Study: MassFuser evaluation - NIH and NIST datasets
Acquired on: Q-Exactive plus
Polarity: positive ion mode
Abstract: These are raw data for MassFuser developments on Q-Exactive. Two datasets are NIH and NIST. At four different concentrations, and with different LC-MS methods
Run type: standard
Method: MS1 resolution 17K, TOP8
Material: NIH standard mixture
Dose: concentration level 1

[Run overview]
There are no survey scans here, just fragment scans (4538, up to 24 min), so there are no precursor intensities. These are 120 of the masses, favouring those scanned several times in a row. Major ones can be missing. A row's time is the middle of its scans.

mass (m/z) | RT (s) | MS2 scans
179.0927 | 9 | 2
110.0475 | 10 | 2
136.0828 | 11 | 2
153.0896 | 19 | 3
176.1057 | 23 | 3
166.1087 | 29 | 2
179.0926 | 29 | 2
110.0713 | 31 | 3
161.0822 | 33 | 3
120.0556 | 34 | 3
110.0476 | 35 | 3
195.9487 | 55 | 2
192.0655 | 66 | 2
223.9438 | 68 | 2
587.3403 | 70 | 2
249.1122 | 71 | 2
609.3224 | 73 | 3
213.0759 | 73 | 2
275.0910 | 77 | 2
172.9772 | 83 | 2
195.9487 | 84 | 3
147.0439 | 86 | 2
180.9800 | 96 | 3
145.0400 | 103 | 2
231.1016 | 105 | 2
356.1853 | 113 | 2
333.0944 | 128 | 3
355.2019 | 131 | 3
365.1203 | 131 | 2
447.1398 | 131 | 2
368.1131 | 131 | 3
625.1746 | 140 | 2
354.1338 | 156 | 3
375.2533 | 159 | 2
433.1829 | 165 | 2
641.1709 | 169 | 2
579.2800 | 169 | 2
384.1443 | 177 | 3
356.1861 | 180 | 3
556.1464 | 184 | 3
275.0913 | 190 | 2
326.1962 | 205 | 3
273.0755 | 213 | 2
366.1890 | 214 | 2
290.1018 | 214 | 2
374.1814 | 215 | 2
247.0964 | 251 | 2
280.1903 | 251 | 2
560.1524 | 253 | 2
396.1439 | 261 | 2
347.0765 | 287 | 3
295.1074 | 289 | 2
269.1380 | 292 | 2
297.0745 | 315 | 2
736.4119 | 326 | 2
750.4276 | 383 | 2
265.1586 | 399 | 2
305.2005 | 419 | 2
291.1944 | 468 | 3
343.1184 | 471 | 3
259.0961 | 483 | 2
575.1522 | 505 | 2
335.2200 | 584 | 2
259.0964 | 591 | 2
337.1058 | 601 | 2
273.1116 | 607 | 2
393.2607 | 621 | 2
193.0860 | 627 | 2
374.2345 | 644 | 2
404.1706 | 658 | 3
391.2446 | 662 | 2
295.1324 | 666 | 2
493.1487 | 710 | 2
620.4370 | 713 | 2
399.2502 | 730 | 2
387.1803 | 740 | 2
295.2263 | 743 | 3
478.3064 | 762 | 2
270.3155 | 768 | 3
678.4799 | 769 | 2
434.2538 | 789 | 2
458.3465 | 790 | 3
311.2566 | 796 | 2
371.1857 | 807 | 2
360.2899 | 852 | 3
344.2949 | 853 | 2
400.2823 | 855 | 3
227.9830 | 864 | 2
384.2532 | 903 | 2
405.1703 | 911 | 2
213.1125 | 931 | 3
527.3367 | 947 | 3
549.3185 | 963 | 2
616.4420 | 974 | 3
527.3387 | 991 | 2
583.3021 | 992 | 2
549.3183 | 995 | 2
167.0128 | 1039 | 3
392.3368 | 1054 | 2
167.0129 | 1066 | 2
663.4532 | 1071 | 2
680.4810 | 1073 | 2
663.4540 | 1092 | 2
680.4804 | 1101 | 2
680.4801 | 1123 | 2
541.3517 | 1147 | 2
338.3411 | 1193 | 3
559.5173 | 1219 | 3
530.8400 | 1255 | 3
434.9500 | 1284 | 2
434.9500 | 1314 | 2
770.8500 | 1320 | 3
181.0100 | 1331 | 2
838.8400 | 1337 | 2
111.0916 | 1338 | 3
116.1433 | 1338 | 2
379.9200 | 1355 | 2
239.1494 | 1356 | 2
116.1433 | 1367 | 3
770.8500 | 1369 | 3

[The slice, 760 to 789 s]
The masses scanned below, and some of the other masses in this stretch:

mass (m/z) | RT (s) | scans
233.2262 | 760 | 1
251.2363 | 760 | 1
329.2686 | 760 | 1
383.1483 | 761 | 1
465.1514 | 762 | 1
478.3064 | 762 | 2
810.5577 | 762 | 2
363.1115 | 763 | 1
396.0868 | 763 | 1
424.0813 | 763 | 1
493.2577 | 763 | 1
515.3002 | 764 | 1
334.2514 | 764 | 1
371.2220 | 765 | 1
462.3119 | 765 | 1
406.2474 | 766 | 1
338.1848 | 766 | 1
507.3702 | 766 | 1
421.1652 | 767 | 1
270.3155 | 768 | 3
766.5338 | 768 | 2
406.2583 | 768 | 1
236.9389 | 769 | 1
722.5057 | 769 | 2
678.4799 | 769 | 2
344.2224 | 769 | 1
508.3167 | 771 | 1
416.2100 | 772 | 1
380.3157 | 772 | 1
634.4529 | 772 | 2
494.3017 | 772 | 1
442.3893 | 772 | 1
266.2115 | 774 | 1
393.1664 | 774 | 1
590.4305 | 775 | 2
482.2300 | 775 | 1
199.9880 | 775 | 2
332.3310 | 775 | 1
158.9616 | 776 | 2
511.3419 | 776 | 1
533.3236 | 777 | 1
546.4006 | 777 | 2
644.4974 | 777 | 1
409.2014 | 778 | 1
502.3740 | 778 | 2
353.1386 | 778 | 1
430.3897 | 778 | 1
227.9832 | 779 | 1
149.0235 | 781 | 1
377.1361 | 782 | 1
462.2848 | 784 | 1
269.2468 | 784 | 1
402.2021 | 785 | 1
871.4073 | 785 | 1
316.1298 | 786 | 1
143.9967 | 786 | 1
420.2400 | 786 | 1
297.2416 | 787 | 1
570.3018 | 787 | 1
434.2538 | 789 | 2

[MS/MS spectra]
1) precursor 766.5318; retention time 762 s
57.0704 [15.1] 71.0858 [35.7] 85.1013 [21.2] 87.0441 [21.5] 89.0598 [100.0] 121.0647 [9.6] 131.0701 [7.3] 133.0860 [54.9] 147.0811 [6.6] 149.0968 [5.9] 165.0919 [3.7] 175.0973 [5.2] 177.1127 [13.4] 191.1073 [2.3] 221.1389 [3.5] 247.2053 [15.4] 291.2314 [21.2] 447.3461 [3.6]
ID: Tentatively CCCCCCCCCc1ccc(OCCOCCOCCOCCOCCOCCOCCOCCOCCOCCOCCOCCO)cc1 or a related isomer (C39H72O13, [M+NH4]+). Likely class: Phenol ethers.
Structure candidates for C39H72O13 [M+NH4]+, most likely first:
CCCCCCCCCc1ccc(OCCOCCOCCOCCOCCOCCOCCOCCOCCOCCOCCOCCO)cc1, p=34%
CCCCCCC(C)(C)c1ccc(OCCOCCOCCOCCOCCOCCOCCOCCOCCOCCOCCOCCO)cc1, p=10%
CCC(C)CCC(CC)c1ccc(OCCOCCOCCOCCOCCOCCOCCOCCOCCOCCOCCOCCO)cc1, p=6%
CCCCC(CCCC)c1ccc(OCCOCCOCCOCCOCCOCCOCCOCCOCCOCCOCCOCCO)cc1, p=3%
none of these, p=47%
Fragment ions:
291.2314 = C19H31O2+
247.2053 = C17H27O+
177.1127 = C8H17O4+
175.0973 = C8H15O4+
149.0968 = C10H13O+
147.0811 = C10H11O+
133.0860 = C6H13O3+
131.0701 = C6H11O3+
121.0647 = C8H9O+
89.0598 = C4H9O2+
87.0441 = C4H7O2+
85.1013 = C6H13+
71.0858 = C5H11+
57.0704 = C4H9+

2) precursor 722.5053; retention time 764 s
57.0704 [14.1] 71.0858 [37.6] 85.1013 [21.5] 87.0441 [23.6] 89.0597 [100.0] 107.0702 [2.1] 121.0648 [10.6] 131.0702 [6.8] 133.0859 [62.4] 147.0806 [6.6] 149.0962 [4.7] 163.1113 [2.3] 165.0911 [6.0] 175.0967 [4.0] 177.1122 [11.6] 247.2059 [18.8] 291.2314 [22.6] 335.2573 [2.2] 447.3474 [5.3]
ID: Tentatively CCCCCCCCCc1ccc(OCCOCCOCCOCCOCCOCCOCCOCCOCCOCCOCCO)cc1 or a related isomer (C37H68O12, [M+NH4]+). Likely class: Phenol ethers.
Structure candidates for C37H68O12 [M+NH4]+, most likely first:
CCCCCCCCCc1ccc(OCCOCCOCCOCCOCCOCCOCCOCCOCCOCCOCCO)cc1, p=37%
CCCCCCC(C)(C)c1ccc(OCCOCCOCCOCCOCCOCCOCCOCCOCCOCCOCCO)cc1, p=11%
CCC(C)CCC(CC)c1ccc(OCCOCCOCCOCCOCCOCCOCCOCCOCCOCCOCCO)cc1, p=6%
none of these, p=46%
Fragment ions:
291.2314 = C19H31O2+
247.2059 = C17H27O+
177.1122 = C8H17O4+
175.0967 = C8H15O4+
165.0911 = C10H13O2+
149.0962 = C10H13O+
147.0806 = C10H11O+
133.0859 = C6H13O3+
131.0702 = C6H11O3+
121.0648 = C8H9O+
89.0597 = C4H9O2+
87.0441 = C4H7O2+
85.1013 = C6H13+
71.0858 = C5H11+
57.0704 = C4H9+

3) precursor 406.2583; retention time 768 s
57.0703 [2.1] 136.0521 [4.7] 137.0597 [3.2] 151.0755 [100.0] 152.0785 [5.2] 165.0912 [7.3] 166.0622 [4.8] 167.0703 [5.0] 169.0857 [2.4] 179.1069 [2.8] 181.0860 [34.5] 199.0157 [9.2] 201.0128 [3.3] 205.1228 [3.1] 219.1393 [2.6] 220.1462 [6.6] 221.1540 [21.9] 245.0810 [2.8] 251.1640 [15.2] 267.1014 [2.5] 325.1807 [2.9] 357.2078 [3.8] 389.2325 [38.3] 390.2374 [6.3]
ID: Likely COc1ccc(CC(C)C(C)Cc2cc(OC)c(OC)c(OC)c2)cc1OC (C23H32O5, [M+NH4]+). Likely class: Dibenzylbutane lignans.
Structure candidates for C23H32O5 [M+NH4]+, most likely first:
COc1ccc(CC(C)C(C)Cc2cc(OC)c(OC)c(OC)c2)cc1OC, p=75%
none of these, p=25%
Fragment ions:
389.2325 = C23H33O5+ (NH3 lost)
251.1640 = C15H23O3+ from *CC(C)C(C)Cc1cc(OC)c(OC)c(OC)c1
221.1540 = C14H21O2+ from *CC(C)C(C)Cc1ccc(OC)c(OC)c1
181.0860 = C10H13O3+ from *Cc1cc(OC)c(OC)c(OC)c1
167.0703 = C9H11O3+ from *c1cc(OC)c(OC)c(OC)c1
165.0912 = C10H13O2+
151.0755 = C9H11O2+ from *Cc1ccc(OC)c(OC)c1

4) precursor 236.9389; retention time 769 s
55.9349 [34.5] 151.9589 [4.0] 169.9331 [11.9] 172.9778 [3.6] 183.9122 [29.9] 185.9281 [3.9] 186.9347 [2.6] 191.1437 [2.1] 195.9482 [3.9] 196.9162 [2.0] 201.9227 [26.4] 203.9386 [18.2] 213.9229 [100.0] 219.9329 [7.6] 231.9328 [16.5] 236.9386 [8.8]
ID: Likely inorganic or metal-containing ion.

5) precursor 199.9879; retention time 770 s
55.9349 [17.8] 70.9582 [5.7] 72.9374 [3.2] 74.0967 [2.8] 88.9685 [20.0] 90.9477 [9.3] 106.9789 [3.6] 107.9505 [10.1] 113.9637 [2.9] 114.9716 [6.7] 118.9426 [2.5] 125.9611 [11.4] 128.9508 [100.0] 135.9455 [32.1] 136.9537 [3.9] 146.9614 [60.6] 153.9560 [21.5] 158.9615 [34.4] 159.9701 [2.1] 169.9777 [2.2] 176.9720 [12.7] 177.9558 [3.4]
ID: Likely inorganic or metal-containing ion.

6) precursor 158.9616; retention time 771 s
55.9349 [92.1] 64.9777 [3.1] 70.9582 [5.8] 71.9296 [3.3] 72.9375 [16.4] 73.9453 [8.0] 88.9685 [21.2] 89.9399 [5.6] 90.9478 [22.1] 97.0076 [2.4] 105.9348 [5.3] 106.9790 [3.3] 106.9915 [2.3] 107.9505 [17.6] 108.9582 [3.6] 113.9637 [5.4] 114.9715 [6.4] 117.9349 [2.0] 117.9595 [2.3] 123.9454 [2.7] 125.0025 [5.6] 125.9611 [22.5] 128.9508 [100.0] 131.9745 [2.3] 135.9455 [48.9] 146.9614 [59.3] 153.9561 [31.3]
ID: Likely salt cluster ion.

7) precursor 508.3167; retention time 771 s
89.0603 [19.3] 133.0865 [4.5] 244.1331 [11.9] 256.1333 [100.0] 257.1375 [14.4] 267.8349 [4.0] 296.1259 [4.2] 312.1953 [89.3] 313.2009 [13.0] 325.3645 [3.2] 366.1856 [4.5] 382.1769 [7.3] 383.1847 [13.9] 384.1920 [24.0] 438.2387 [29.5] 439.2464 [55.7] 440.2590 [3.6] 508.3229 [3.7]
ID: Small ions: 89.0603 C4H9O2+. Commonly read as 89.0603 (polyethylene glycol unit), though other structures fit. Candidate ion formulas, none certain: C30H42N3O4+, score 0.41.

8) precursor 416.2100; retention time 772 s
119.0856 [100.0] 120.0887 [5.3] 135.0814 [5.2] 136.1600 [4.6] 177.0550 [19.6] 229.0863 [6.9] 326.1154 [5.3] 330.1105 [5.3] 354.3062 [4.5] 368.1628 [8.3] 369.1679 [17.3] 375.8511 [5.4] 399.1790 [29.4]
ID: Small ions: 119.0856 C9H11+. Candidate ion formulas, none certain: C23H31ClN3O2+, score 0.09.

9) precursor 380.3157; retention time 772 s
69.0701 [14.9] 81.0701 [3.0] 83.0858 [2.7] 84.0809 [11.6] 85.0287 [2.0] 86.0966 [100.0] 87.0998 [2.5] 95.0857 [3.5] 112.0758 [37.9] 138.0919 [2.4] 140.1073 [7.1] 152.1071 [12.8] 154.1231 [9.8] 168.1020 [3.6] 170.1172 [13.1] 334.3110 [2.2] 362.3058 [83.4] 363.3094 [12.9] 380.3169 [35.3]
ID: Tentatively the lipid FA 18:2;O2 amide of piperidine (C23H41NO3, [M+H]+).
Fragment ions:
380.3169 = C23H42NO3+ (precursor)
362.3058 = C23H40NO2+ (H2O lost)
170.1172 = C9H16NO2+
154.1231 = C9H16NO+
152.1071 = C9H14NO+
140.1073 = C8H14NO+
112.0758 = C6H10NO+
86.0966 = C5H12N+
84.0809 = C5H10N+
69.0701 = C5H9+

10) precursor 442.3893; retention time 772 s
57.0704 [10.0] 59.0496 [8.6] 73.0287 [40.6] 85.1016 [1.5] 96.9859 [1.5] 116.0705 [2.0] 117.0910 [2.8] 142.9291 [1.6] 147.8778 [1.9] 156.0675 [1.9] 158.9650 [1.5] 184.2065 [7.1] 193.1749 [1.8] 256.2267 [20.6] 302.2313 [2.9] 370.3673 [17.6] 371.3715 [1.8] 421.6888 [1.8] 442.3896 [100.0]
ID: The ion is C26H52NO4+.
Fragment ions:
442.3896 = C26H52NO4+ (precursor)
370.3673 = C23H48NO2+ (C3H4O2 lost)
302.2313 = C16H32NO4+ (C10H20 lost)
256.2267 = C15H30NO2+ (C11H22O2 lost)
184.2065 = C12H26N+
117.0910 = C6H13O2+
116.0705 = C5H10NO2+
73.0287 = C3H5O2+
59.0496 = C3H7O+
57.0704 = C4H9+

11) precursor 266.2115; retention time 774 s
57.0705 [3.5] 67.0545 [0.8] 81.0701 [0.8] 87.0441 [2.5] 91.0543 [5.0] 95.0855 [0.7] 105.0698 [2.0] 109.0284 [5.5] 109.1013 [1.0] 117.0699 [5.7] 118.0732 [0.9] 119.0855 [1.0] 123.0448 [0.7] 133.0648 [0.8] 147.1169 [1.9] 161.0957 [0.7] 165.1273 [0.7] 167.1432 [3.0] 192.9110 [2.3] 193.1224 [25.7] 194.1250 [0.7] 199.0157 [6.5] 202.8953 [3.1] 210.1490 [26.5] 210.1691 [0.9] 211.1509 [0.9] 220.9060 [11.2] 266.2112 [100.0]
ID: Ion C16H28NO2+, likely [M+H]+ of C16H27NO2; structure open.
Fragment ions:
266.2112 = C16H28NO2+ (precursor)
210.1490 = C12H20NO2+ (C4H8 lost)
193.1224 = C12H17O2+ (C4H11N lost)
167.1432 = C11H19O+ (C5H9NO lost)
147.1169 = C11H15+ (C5H13NO2 lost)
117.0699 = C9H9+
109.0284 = C6H5O2+ (C10H23N lost)
105.0698 = C8H9+ (C8H19NO2 lost)
91.0543 = C7H7+ (C9H21NO2 lost)
87.0441 = C4H7O2+ (C12H21N lost)
57.0705 = C4H9+

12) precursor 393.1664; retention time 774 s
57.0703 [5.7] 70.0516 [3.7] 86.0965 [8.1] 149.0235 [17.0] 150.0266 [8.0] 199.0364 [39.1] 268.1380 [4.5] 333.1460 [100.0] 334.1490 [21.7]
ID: Ion C22H26NaO5+, likely [M+Na]+ of C22H26O5; structure open.
Structure candidates for C22H26O5 [M+Na]+, most likely first:
CC(=O)OC(CC=C(C)C)C(C)=CCOc1cc(=O)oc2cccc(C)c12, p=6%
CC(=O)OCC(=CCOc1cc(=O)oc2cccc(C)c12)CCC=C(C)C, p=4%
none of these, p=90%
Fragment ions:
333.1460 = C20H22NaO3+ (C2H4O2 lost)
199.0364 = C10H8NaO3+ (C12H18O2 lost)
149.0235 = C8H5O3+
57.0703 = C4H9+

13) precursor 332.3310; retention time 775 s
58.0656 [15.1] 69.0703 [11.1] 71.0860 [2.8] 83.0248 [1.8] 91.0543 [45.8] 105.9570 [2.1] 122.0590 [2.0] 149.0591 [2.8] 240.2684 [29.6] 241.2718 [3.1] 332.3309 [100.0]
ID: The ion is C23H42N+. Likely class: Benzene and substituted derivatives.
Fragment ions:
332.3309 = C23H42N+ (precursor)
240.2684 = C16H34N+ (C7H8 lost)
91.0543 = C7H7+
71.0860 = C5H11+
69.0703 = C5H9+
58.0656 = C3H8N+

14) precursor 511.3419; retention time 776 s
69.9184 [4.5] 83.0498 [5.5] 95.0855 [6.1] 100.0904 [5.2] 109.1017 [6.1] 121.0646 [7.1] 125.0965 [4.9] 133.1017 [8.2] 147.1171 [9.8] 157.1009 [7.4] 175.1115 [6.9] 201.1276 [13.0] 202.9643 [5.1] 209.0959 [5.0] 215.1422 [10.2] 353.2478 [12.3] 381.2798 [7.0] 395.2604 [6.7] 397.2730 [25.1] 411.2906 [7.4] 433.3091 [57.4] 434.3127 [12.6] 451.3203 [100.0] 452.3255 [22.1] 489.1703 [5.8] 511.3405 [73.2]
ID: The ion is C32H47O5+.
Structure candidates for C32H46O5 [M+H]+, most likely first:
CC(=O)OC(CC(C)C1=C2C=CC3C4(C)CCC(=O)C(C)(C)C4CCC3(C)C2(C)CC1=O)C1OC1(C)C, p=21%
none of these, p=79%
Fragment ions:
511.3405 = C32H47O5+ (precursor)
451.3203 = C30H43O3+ (C2H4O2 lost)
433.3091 = C30H41O2+ (C2H6O3 lost)
411.2906 = C27H39O3+ (C5H8O2 lost)
397.2730 = C26H37O3+ (C6H10O2 lost)
381.2798 = C26H37O2+ (C6H10O3 lost)
353.2478 = C24H33O2+ (C8H14O3 lost)
215.1422 = C15H19O+
209.0959 = C15H13O+
201.1276 = C14H17O+
175.1115 = C12H15O+
157.1009 = C12H13+
147.1171 = C11H15+
133.1017 = C10H13+
125.0965 = C8H13O+
121.0646 = C8H9O+
109.1017 = C8H13+
95.0855 = C7H11+
83.0498 = C5H7O+

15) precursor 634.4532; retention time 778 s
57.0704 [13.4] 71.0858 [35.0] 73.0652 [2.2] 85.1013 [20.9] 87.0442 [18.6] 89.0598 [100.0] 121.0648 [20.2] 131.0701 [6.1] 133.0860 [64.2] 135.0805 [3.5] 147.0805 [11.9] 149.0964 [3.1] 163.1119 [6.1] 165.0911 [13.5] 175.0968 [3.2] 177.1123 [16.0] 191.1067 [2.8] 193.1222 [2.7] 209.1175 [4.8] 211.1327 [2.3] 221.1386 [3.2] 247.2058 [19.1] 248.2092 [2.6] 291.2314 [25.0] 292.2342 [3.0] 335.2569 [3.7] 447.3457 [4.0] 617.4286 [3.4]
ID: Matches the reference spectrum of Nonoxynol-9. Formula C33H60O10, ion [M+NH4]+, structure CCCCCCCCCc1ccc(OCCOCCOCCOCCOCCOCCOCCOCCOCCO)cc1. Compound class: Phenol ethers.
Fragment ions:
617.4286 = C33H61O10+ (NH3 lost)
335.2569 = C21H35O3+ from *CCOCCOCCOc1ccc(CCCCCCCCC)cc1
291.2314 = C19H31O2+ from *CCOCCOc1ccc(CCCCCCCCC)cc1
247.2058 = C17H27O+ from *CCOc1ccc(CCCCCCCCC)cc1
221.1386 = C10H21O5+ from *CCOCCOCCOCCOCCO
211.1327 = C12H19O3+
209.1175 = C12H17O3+
193.1222 = C12H17O2+
191.1067 = C12H15O2+
177.1123 = C8H17O4+ from *CCOCCOCCOCCO
175.0968 = C8H15O4+
165.0911 = C10H13O2+
163.1119 = C11H15O+
149.0964 = C10H13O+
147.0805 = C10H11O+
135.0805 = C9H11O+
133.0860 = C6H13O3+ from *CCOCCOCCO
131.0701 = C6H11O3+
121.0648 = C8H9O+
89.0598 = C4H9O2+ from *CCOCCO
87.0442 = C4H7O2+
85.1013 = C6H13+ from *CCCCCC
71.0858 = C5H11+ from *CCCCC
57.0704 = C4H9+ from *CCCC

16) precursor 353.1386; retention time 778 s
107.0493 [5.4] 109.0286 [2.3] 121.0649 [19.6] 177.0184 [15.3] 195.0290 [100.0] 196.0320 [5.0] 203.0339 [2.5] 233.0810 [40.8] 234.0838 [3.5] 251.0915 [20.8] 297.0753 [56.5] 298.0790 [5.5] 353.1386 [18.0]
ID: The ion is C21H21O5+.
Fragment ions:
353.1386 = C21H21O5+ (precursor)
297.0753 = C17H13O5+ (C4H8 lost)
251.0915 = C13H15O5+ (C8H6 lost)
233.0810 = C13H13O4+ (C8H8O lost)
195.0290 = C9H7O5+ (C12H14 lost)
177.0184 = C9H5O4+ (C12H16O lost)
121.0649 = C8H9O+
107.0493 = C7H7O+

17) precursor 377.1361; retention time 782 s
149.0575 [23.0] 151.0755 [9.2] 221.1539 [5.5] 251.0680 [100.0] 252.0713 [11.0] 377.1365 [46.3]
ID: Ion C21H22NaO5+, likely [M+Na]+ of C21H22O5; structure open.
Fragment ions:
377.1365 = C21H22NaO5+ (precursor)
251.0680 = C14H12NaO3+ (C7H10O2 lost)
151.0755 = C9H11O2+
149.0575 = C7H10NaO2+

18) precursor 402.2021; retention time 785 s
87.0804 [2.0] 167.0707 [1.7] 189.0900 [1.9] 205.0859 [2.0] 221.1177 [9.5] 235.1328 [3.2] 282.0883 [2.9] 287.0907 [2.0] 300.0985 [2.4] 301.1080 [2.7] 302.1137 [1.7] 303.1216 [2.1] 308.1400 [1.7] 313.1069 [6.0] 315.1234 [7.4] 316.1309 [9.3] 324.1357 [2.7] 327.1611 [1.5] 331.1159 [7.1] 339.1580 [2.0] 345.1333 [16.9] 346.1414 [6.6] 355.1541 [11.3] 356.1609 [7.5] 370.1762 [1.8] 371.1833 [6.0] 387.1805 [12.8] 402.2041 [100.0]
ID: Likely metal adduct ion.

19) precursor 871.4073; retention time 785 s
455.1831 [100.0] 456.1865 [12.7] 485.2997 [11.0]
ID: Tentative composition C44H64NaO16+.
Fragment ions:
455.1831 = C27H28NaO5+

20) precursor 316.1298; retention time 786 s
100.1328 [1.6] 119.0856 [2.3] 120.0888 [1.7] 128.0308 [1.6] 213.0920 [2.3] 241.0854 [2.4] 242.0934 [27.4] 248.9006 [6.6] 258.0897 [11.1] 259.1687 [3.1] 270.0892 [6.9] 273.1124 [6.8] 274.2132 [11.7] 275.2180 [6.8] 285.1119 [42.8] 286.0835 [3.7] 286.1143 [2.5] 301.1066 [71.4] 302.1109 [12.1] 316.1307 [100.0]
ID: Candidate ion formulas, none certain: C16H18N3O4+, score 0.68; C14H23NO5P+, score 0.10. Top candidate: [M+H]+ of C16H17N3O4. If C16H18N3O4+: assigned ions: 286.0835 C14H12N3O4+, 242.0934 C13H12N3O2+.

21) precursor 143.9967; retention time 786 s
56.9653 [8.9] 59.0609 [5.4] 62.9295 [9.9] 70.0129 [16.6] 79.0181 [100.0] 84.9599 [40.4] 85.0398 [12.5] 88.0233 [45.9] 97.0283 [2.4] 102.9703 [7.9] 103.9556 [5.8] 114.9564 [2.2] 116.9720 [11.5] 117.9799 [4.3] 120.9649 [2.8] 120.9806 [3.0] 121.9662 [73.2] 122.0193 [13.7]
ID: Small ions: 79.0181 C5H3O+.

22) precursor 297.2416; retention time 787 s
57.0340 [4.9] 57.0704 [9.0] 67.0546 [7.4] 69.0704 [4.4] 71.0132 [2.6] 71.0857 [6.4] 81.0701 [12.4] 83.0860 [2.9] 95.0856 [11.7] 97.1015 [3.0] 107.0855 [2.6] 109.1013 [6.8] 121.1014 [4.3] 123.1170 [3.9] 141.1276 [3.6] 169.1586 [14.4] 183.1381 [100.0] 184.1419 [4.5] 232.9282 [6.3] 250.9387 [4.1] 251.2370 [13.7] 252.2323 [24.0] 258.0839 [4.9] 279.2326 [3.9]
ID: The ion is C18H33O3+.
Fragment ions:
251.2370 = C17H31O+ (CH2O2 lost)
183.1381 = C11H19O2+ (C7H14O lost)
169.1586 = C11H21O+ (C7H12O2 lost)
121.1014 = C9H13+ (C9H20O3 lost)
109.1013 = C8H13+ (C10H20O3 lost)
95.0856 = C7H11+
81.0701 = C6H9+
71.0857 = C5H11+
69.0704 = C5H9+
67.0546 = C5H7+
57.0704 = C4H9+
57.0340 = C3H5O+

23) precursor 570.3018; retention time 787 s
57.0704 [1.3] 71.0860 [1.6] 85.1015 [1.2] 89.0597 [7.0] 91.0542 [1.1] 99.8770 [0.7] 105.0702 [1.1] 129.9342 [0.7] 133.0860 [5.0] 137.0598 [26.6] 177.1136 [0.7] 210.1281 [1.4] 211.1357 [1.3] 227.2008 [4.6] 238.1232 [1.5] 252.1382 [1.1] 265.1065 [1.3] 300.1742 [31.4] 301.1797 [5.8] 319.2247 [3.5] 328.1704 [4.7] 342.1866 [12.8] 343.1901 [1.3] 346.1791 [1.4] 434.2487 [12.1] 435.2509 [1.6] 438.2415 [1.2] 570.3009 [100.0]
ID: Small ions: 133.0860 C6H13O3+, 89.0597 C4H9O2+, 71.0860 C5H11+. Commonly read as 133.0860 (polyethylene glycol unit), 89.0597 (polyethylene glycol unit), though other structures fit.

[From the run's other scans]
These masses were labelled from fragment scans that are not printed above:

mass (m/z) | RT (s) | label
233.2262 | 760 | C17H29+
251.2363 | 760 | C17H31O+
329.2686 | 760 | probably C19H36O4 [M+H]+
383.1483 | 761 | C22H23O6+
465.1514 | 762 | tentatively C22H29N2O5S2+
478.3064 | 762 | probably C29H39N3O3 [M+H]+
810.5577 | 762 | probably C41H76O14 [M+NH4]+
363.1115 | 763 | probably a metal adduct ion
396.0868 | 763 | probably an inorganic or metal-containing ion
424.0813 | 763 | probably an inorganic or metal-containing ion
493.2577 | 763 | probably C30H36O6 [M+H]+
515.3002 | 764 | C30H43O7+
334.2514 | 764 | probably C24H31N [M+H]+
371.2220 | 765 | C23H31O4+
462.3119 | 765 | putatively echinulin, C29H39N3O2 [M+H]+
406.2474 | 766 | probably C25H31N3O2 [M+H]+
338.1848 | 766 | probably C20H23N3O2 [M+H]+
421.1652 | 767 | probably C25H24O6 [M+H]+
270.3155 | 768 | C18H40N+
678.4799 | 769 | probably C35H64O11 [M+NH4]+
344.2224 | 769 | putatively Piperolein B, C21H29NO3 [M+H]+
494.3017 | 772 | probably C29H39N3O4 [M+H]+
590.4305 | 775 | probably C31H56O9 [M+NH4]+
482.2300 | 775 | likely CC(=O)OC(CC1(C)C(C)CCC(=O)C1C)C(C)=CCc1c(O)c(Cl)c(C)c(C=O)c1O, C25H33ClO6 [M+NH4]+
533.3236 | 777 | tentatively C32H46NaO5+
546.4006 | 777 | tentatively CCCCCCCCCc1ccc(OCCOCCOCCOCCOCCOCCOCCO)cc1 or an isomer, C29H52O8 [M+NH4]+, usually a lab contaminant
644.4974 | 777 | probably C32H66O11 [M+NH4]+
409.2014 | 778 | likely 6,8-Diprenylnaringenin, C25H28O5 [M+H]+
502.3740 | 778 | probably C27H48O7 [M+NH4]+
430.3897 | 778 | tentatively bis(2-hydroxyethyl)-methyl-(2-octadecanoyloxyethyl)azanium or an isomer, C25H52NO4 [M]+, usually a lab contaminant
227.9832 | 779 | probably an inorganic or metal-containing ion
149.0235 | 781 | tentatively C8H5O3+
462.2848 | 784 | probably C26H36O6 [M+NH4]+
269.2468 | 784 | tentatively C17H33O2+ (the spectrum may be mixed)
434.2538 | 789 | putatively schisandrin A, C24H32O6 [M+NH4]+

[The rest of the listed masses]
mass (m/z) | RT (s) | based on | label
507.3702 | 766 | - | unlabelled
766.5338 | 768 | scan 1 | tentatively CCCCCCCCCc1ccc(OCCOCCOCCOCCOCCOCCOCCOCCOCCOCCOCCOCCO)cc1 or an isomer, C39H72O13 [M+NH4]+, usually a lab contaminant
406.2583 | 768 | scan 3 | likely COc1ccc(CC(C)C(C)Cc2cc(OC)c(OC)c(OC)c2)cc1OC, C23H32O5 [M+NH4]+
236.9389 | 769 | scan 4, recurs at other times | probably an inorganic or metal-containing ion (perhaps background, or a peak's tail)
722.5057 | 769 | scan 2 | tentatively CCCCCCCCCc1ccc(OCCOCCOCCOCCOCCOCCOCCOCCOCCOCCOCCO)cc1 or an isomer, C37H68O12 [M+NH4]+, usually a lab contaminant
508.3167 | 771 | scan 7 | unlabelled
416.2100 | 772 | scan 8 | unlabelled
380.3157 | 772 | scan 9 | tentatively FA 18:2;O2 amide of piperidine, C23H41NO3 [M+H]+
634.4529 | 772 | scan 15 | putatively Nonoxynol-9, C33H60O10 [M+NH4]+, usually a lab contaminant
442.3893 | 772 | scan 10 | C26H52NO4+
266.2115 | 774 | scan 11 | probably C16H27NO2 [M+H]+
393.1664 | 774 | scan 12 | probably C22H26O5 [M+Na]+
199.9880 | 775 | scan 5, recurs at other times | probably an inorganic or metal-containing ion (perhaps background, or a peak's tail)
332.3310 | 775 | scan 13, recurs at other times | C23H42N+ (perhaps background, or a peak's tail)
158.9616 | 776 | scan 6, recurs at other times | probably a salt cluster ion (perhaps background, or a peak's tail)
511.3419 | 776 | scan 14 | C32H47O5+
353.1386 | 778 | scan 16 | C21H21O5+
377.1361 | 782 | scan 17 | probably C21H22O5 [M+Na]+
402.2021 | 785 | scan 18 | probably a metal adduct ion
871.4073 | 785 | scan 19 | tentatively C44H64NaO16+
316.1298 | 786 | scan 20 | unlabelled
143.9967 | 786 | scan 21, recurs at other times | unlabelled (perhaps background, or a peak's tail)
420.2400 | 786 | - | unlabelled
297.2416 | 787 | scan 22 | C18H33O3+
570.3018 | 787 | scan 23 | unlabelled